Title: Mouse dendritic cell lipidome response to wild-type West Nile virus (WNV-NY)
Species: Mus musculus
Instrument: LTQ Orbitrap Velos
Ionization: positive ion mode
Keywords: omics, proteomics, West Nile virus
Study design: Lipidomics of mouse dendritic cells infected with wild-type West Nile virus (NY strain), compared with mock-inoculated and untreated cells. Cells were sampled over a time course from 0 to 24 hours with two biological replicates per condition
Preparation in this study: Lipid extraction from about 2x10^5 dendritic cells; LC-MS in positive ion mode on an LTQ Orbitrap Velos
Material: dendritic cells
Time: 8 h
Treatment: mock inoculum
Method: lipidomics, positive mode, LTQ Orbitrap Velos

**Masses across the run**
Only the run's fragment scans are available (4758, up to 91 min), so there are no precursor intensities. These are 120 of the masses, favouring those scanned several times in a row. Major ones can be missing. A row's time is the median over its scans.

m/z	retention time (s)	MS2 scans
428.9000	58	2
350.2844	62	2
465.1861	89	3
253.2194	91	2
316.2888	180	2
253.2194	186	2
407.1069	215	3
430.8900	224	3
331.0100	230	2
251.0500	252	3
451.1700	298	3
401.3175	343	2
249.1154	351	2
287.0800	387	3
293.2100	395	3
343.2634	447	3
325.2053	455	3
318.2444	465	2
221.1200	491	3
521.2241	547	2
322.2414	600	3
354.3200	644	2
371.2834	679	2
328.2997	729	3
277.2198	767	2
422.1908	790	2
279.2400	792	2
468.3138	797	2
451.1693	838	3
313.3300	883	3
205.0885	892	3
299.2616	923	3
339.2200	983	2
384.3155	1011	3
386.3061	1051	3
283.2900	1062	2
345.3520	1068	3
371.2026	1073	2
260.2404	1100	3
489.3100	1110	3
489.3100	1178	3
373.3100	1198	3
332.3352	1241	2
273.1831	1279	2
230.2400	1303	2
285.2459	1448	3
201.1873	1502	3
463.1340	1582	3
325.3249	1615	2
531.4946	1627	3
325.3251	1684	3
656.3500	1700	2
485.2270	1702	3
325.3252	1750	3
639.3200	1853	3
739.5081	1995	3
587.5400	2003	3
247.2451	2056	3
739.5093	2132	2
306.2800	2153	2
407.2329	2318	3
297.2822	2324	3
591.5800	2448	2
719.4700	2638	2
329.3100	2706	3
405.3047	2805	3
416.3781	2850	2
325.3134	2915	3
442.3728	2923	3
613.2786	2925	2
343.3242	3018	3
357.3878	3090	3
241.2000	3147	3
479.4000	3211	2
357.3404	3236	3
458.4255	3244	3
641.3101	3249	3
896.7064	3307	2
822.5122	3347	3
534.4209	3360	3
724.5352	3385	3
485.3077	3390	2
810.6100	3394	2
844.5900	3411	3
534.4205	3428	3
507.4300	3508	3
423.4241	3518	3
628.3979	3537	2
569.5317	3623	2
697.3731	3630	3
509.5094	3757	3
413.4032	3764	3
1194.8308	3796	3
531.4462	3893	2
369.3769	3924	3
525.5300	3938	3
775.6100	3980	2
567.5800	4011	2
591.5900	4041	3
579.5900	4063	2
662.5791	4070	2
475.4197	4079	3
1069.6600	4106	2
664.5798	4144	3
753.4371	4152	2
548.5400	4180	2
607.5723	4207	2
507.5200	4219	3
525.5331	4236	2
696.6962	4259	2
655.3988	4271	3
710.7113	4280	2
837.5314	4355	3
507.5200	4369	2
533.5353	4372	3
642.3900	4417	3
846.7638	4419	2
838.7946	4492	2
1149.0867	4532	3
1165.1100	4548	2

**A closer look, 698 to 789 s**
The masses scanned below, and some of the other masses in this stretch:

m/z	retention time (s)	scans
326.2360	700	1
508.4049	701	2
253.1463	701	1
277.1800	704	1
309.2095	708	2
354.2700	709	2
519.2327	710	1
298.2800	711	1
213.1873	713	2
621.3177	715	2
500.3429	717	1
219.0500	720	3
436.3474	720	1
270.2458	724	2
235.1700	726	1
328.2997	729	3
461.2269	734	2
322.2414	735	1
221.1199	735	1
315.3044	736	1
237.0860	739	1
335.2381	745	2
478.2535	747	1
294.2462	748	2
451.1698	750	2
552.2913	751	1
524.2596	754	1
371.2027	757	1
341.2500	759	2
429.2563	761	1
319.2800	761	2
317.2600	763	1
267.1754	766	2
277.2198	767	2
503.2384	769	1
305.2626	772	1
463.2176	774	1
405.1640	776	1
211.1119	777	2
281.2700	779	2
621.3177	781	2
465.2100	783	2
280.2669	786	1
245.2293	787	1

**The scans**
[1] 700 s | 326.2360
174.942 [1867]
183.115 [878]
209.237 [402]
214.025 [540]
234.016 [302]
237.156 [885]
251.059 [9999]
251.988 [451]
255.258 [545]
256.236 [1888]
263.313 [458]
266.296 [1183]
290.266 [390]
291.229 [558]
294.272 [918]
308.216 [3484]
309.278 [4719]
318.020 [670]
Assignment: Tentative composition C18H32NO4+. This scan alone may not settle the call. Some main peaks are unassigned, so the spectrum may be mixed.

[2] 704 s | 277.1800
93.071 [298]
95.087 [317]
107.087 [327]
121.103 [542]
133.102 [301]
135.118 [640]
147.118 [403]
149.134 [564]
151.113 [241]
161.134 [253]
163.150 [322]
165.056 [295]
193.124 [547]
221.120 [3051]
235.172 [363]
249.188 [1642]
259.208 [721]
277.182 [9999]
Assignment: Precursor loses CO to 249.188, C2H2O to 235.172, C4H8 to 221.120. Tentative formulas, best first: C17H25O3+, score 0.63. If C17H25O3+: fragment formulas: 249.188 C16H25O2+, 235.172 C15H23O2+, 221.120 C13H17O3+, 193.124 C12H17O2+, 165.056 C9H9O3+, 163.150 C12H19+, 161.134 C12H17+, 151.113 C10H15O+, 149.134 C11H17+, 147.118 C11H15+, 135.118 C10H15+, 133.102 C10H13+, 121.103 C9H13+, 107.087 C8H11+, 95.087 C7H11+, 93.071 C7H9+. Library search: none. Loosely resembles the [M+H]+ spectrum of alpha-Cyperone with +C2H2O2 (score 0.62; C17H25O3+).

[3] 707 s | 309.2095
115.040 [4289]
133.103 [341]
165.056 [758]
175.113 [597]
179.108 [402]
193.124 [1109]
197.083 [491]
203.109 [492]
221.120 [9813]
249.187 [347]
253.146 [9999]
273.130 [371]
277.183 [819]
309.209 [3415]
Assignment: Likely formula C18H28O4 ([M+H]+, ion C18H29O4+). (p = 0.95).
Peak assignments:
  115.040 C5H7O3+
  165.056 C9H9O3+
  175.113 C12H15O+
  179.108 C11H15O2+
  193.124 C12H17O2+
  197.083 C10H13O4+
  221.120 C13H17O3+ (C5H12O lost)
  253.146 C14H21O4+ (C4H8 lost)
  277.183 C17H25O3+ (CH4O lost)
  309.209 C18H29O4+ (precursor)

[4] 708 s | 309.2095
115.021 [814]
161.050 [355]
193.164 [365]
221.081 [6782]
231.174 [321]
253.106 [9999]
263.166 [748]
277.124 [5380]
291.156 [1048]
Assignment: Composition C18H29O4+; not identified further. This scan alone may not settle the call. Some main peaks are unassigned, so the spectrum may be mixed.

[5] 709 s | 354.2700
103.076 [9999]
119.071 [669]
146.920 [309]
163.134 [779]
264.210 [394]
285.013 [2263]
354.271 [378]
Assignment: Small ions: 163.134 C8H19O3+, 119.071 C5H11O3+. Tentative formulas, best first: C20H36NO4+, score 0.13. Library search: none.

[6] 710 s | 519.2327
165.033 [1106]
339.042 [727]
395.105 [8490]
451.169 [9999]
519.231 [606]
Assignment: Tentative composition C24H41O8P2+. (p = 0.56).
Peak assignments:
  165.033 C5H10O4P+
  339.042 C11H17O8P2+
  395.105 C15H25O8P2+
  451.169 C19H33O8P2+ (C5H8 lost)
  519.231 C24H41O8P2+ (precursor)
Ranked candidates for C24H40O8P2 [M+H]+:
  CC1(C)COP(=O)(Oc2cc(C(C)(C)C)c(OP3(=O)OCC(C)(C)CO3)cc2C(C)(C)C)OC1 (in silico) 0.15
  none of these 0.85

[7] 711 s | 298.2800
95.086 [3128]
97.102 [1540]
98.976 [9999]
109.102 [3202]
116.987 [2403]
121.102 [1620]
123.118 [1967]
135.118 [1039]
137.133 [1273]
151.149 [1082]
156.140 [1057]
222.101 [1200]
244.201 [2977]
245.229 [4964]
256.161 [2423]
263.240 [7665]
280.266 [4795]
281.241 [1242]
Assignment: Tentative composition C18H36NO2+. (p = 0.70).
Peak assignments:
  95.086 C7H11+
  97.102 C7H13+
  109.102 C8H13+
  121.102 C9H13+
  123.118 C9H15+
  135.118 C10H15+
  137.133 C10H17+
  151.149 C11H19+
  156.140 C9H18NO+
  245.229 C18H29+ (2 H2O + NH3 lost)
  263.240 C18H31O+ (H2O + NH3 lost)
  280.266 C18H34NO+ (H2O lost)

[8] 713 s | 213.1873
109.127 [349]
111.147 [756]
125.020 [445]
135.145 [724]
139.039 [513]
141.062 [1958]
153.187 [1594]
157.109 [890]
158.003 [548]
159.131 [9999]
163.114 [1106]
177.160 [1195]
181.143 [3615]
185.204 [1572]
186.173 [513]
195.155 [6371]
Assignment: Tentative composition C13H25O2+. This scan alone may not settle the call. Some main peaks are unassigned, so the spectrum may be mixed.

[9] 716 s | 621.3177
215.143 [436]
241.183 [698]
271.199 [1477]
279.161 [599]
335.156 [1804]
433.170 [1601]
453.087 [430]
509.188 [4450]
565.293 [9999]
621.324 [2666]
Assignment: Likely formula C33H50O7P2 ([M+H]+, ion C33H51O7P2+). (p = 0.89). Likely class: Benzene and substituted derivatives. This scan alone may not settle the call.
Peak assignments:
  215.143 C15H19O+
  241.183 C14H25O3+
  279.161 C16H23O4+
  433.170 C23H31O4P2+
  509.188 C25H35O7P2+
  565.293 C30H47O6P2+ (C3H4O lost)
  621.324 C33H51O7P2+ (precursor)
Ranked candidates for C33H50O7P2 [M+H]+:
  CC(C)(C)c1ccc(OP2OCC3(CO2)COP(=O)(Oc2ccc(C(C)(C)C)cc2C(C)(C)C)OC3)c(C(C)(C)C)c1 0.29
  CC(C)(C)c1ccc(OP2(=O)OCC3(CO2)COP(=O)(c2ccc(C(C)(C)C)cc2C(C)(C)C)OC3)c(C(C)(C)C)c1 (in silico) 0.03
  none of these 0.68

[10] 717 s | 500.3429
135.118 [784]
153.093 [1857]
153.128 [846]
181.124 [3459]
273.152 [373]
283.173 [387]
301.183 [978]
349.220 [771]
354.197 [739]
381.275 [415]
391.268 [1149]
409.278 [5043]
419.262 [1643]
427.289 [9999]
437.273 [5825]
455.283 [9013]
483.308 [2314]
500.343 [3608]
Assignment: Precursor loses C2H7N to 455.283, C3H9NO2 to 409.278. Tentative formulas, best first: C30H46NO5+, score 0.44. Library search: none.

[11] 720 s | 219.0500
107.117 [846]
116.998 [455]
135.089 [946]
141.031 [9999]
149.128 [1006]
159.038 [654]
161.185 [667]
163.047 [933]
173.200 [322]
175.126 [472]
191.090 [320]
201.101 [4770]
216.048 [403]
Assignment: Composition C12H11O2S+; not identified further. This scan alone may not settle the call. Some main peaks are unassigned, so the spectrum may be mixed.

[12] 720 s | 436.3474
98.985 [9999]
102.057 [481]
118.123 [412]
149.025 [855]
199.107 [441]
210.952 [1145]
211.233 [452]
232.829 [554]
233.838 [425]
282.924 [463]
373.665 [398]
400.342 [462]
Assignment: Tentative composition C26H46NO4+. Some main peaks are unassigned, so the spectrum may be mixed.

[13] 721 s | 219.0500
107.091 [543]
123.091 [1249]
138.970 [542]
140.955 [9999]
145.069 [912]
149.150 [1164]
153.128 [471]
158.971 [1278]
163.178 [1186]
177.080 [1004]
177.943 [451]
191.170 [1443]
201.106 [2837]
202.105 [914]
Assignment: Composition C12H11O2S+; not identified further. This scan alone may not settle the call. Some main peaks are unassigned, so the spectrum may be mixed.

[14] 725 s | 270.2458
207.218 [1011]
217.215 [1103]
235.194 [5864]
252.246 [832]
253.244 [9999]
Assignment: Tentative composition C16H32NO2+. (p = 0.51)

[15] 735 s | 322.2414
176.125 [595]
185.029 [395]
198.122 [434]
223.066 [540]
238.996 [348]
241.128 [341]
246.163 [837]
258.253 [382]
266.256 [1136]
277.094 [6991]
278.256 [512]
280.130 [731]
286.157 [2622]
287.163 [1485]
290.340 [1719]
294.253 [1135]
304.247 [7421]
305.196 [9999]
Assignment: Composition C19H32NO3+; not identified further. This scan alone may not settle the call. Some main peaks are unassigned, so the spectrum may be mixed.

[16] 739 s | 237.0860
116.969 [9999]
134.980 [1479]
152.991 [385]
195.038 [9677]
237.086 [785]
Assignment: Likely calcium adduct ion: CaC8H21O3S+. (p = 0.93)

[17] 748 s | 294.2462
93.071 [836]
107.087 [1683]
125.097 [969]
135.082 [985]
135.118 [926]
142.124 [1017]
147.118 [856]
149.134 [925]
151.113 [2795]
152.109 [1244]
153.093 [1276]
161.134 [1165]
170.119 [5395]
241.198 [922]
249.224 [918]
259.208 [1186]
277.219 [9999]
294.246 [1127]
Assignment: Tentative composition C18H32NO2+. (p = 0.80).
Peak assignments:
  93.071 C7H9+
  107.087 C8H11+
  125.097 C8H13O+
  135.082 C9H11O+
  135.118 C10H15+
  142.124 C8H16NO+
  147.118 C11H15+
  149.134 C11H17+
  151.113 C10H15O+
  152.109 C9H14NO+
  153.093 C9H13O2+
  161.134 C12H17+
  170.119 C9H16NO2+
  241.198 C18H25+ (2 H2O + NH3 lost)
  249.224 C17H29O+ (CH3NO lost)
  259.208 C18H27O+ (H2O + NH3 lost)
  277.219 C18H29O2+ (NH3 lost)
  294.246 C18H32NO2+ (precursor)

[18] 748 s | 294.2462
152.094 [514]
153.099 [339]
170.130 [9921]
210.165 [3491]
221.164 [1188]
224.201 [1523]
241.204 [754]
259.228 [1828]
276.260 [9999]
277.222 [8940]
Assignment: Tentative composition C18H32NO2+. This scan alone may not settle the call. (p = 0.78).
Peak assignments:
  277.222 C18H29O2+ (NH3 lost)

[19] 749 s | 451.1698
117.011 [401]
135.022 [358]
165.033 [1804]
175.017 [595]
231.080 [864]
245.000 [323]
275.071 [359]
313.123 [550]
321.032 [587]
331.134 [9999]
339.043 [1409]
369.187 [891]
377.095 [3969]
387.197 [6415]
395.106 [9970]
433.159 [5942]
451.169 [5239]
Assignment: Precursor loses H2O to 433.159, C4H8 to 395.106. Formula: undetermined. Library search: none.

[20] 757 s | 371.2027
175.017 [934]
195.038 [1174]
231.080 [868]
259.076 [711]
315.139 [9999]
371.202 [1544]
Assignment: Precursor loses C4H8 to 315.139. Tentative formulas, best first: C18H31N2O4S+, score 0.20; C19H32O5P+, score 0.16. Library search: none.

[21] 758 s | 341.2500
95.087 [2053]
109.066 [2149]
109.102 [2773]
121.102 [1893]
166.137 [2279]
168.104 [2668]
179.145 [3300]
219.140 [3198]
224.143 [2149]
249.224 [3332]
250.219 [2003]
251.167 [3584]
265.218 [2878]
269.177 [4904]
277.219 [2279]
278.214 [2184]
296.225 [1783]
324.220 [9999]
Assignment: Formula: undetermined. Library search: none.

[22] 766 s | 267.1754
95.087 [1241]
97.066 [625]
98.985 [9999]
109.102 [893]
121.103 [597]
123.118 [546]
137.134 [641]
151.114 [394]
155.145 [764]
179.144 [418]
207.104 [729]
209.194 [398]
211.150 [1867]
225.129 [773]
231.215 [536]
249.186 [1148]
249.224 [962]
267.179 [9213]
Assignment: Small ions: 123.118 C9H15+, 121.103 C9H13+, 95.087 C7H11+. Formula: undetermined. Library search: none.

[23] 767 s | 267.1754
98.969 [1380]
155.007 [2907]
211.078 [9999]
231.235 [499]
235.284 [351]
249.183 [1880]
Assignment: Tentative composition C12H28O4P+. This scan alone may not settle the call. Some main peaks are unassigned, so the spectrum may be mixed.

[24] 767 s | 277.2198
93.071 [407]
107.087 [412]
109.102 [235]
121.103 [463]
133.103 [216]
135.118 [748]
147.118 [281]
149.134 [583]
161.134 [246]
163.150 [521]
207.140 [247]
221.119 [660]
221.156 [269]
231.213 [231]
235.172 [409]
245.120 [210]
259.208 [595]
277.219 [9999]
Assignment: Tentative composition C18H29O2+. (p = 0.80).
Peak assignments:
  93.071 C7H9+
  107.087 C8H11+
  109.102 C8H13+
  121.103 C9H13+
  133.103 C10H13+
  135.118 C10H15+
  147.118 C11H15+
  149.134 C11H17+
  161.134 C12H17+
  163.150 C12H19+
  207.140 C13H19O2+ (C5H10 lost)
  221.156 C14H21O2+ (C4H8 lost)
  231.213 C17H27+ (CH2O2 lost)
  235.172 C15H23O2+ (C3H6 lost)
  259.208 C18H27O+ (H2O lost)
  277.219 C18H29O2+ (precursor)

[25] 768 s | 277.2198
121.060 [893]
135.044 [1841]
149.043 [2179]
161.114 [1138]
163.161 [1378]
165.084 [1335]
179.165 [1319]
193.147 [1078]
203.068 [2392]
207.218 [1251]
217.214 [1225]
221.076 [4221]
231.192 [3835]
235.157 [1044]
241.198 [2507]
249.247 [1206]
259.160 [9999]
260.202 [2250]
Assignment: Tentative composition C18H29O2+. This scan alone may not settle the call. Some main peaks are unassigned, so the spectrum may be mixed.

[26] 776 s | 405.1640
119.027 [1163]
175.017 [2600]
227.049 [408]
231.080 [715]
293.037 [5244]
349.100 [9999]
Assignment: Precursor loses C4H8 to 349.100. Tentative formulas, best first: C19H25N4O4S+, score 0.09; C24H22FN2O3+, score 0.08. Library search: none.

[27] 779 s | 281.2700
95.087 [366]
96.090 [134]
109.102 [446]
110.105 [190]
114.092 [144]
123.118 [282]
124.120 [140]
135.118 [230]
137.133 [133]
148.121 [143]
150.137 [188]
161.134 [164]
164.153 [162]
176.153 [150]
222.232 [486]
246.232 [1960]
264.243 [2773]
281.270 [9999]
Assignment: Tentative composition C18H34NO+. The selected precursor is its M+1 isotope peak.

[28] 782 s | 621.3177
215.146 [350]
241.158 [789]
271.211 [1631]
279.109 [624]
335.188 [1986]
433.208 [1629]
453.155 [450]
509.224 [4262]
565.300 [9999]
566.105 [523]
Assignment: Composition C33H51O7P2+; not identified further. This scan alone may not settle the call.

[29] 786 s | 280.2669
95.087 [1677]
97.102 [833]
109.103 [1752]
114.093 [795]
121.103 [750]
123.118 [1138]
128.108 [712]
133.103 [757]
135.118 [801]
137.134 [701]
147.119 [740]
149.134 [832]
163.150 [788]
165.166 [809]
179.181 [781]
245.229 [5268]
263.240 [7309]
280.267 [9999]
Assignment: A weak lead: FA 18:2 amide, C18H33NO, [M+H]+. (p = 0.56).
Peak assignments:
  95.087 C7H11+
  97.102 C7H13+
  109.103 C8H13+
  114.093 C6H12NO+
  121.103 C9H13+
  123.118 C9H15+
  128.108 C7H14NO+
  133.103 C10H13+
  135.118 C10H15+
  137.134 C10H17+
  147.119 C11H15+
  149.134 C11H17+
  163.150 C12H19+
  165.166 C12H21+
  179.181 C13H23+
  245.229 C18H29+ (H2O + NH3 lost)
  263.240 C18H31O+ (NH3 lost)
  280.267 C18H34NO+ (precursor)

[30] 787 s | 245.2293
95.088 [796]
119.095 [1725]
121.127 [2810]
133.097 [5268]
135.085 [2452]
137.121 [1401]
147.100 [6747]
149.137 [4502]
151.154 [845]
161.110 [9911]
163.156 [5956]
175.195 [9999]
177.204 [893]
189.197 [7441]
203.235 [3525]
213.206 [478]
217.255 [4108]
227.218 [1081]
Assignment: Tentative composition C18H29+. This scan alone may not settle the call. Some main peaks are unassigned, so the spectrum may be mixed.

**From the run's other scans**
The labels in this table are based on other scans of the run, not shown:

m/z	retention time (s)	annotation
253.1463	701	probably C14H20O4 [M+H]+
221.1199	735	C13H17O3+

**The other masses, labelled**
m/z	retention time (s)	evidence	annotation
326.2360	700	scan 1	tentatively C18H32NO4+ (the spectrum may be mixed)
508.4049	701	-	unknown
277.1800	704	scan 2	unknown
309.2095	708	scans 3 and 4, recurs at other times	probably C18H28O4 [M+H]+ (perhaps background, or a peak's tail)
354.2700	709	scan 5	unknown
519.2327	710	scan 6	tentatively C24H41O8P2+
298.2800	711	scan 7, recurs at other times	tentatively C18H36NO2+ (perhaps background, or a peak's tail)
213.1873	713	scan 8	tentatively C13H25O2+ (the spectrum may be mixed)
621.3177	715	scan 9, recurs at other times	probably C33H50O7P2 [M+H]+ (perhaps background, or a peak's tail)
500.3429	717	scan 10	unknown
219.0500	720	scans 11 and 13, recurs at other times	probably C12H11O2S+ (the spectrum may be mixed) (perhaps background, or a peak's tail)
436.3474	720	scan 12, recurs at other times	tentatively C26H46NO4+ (the spectrum may be mixed) (perhaps background, or a peak's tail)
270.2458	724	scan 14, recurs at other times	tentatively C16H32NO2+ (perhaps background, or a peak's tail)
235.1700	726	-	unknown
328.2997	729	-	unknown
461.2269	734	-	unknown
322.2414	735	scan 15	probably C19H32NO3+ (the spectrum may be mixed)
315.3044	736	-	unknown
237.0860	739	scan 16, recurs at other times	probably a calcium adduct ion (perhaps background, or a peak's tail)
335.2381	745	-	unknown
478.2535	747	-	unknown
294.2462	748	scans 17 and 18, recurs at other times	tentatively C18H32NO2+ (perhaps background, or a peak's tail)
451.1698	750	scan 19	unknown
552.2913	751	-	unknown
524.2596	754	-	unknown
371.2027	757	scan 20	unknown
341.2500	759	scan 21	unknown
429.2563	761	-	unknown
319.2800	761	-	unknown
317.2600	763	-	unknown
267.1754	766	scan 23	tentatively C12H28O4P+ (the spectrum may be mixed)
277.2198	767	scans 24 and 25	tentatively C18H29O2+
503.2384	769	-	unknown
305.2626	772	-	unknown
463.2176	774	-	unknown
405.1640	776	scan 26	unknown
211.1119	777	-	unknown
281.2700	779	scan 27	perhaps an isotope peak of C18H34NO+
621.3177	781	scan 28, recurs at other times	probably C33H51O7P2+ (perhaps background, or a peak's tail)
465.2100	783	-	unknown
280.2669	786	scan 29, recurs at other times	tentatively FA 18:2 amide, C18H33NO [M+H]+ (perhaps background, or a peak's tail)
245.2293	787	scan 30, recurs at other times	tentatively C18H29+ (the spectrum may be mixed) (perhaps background, or a peak's tail)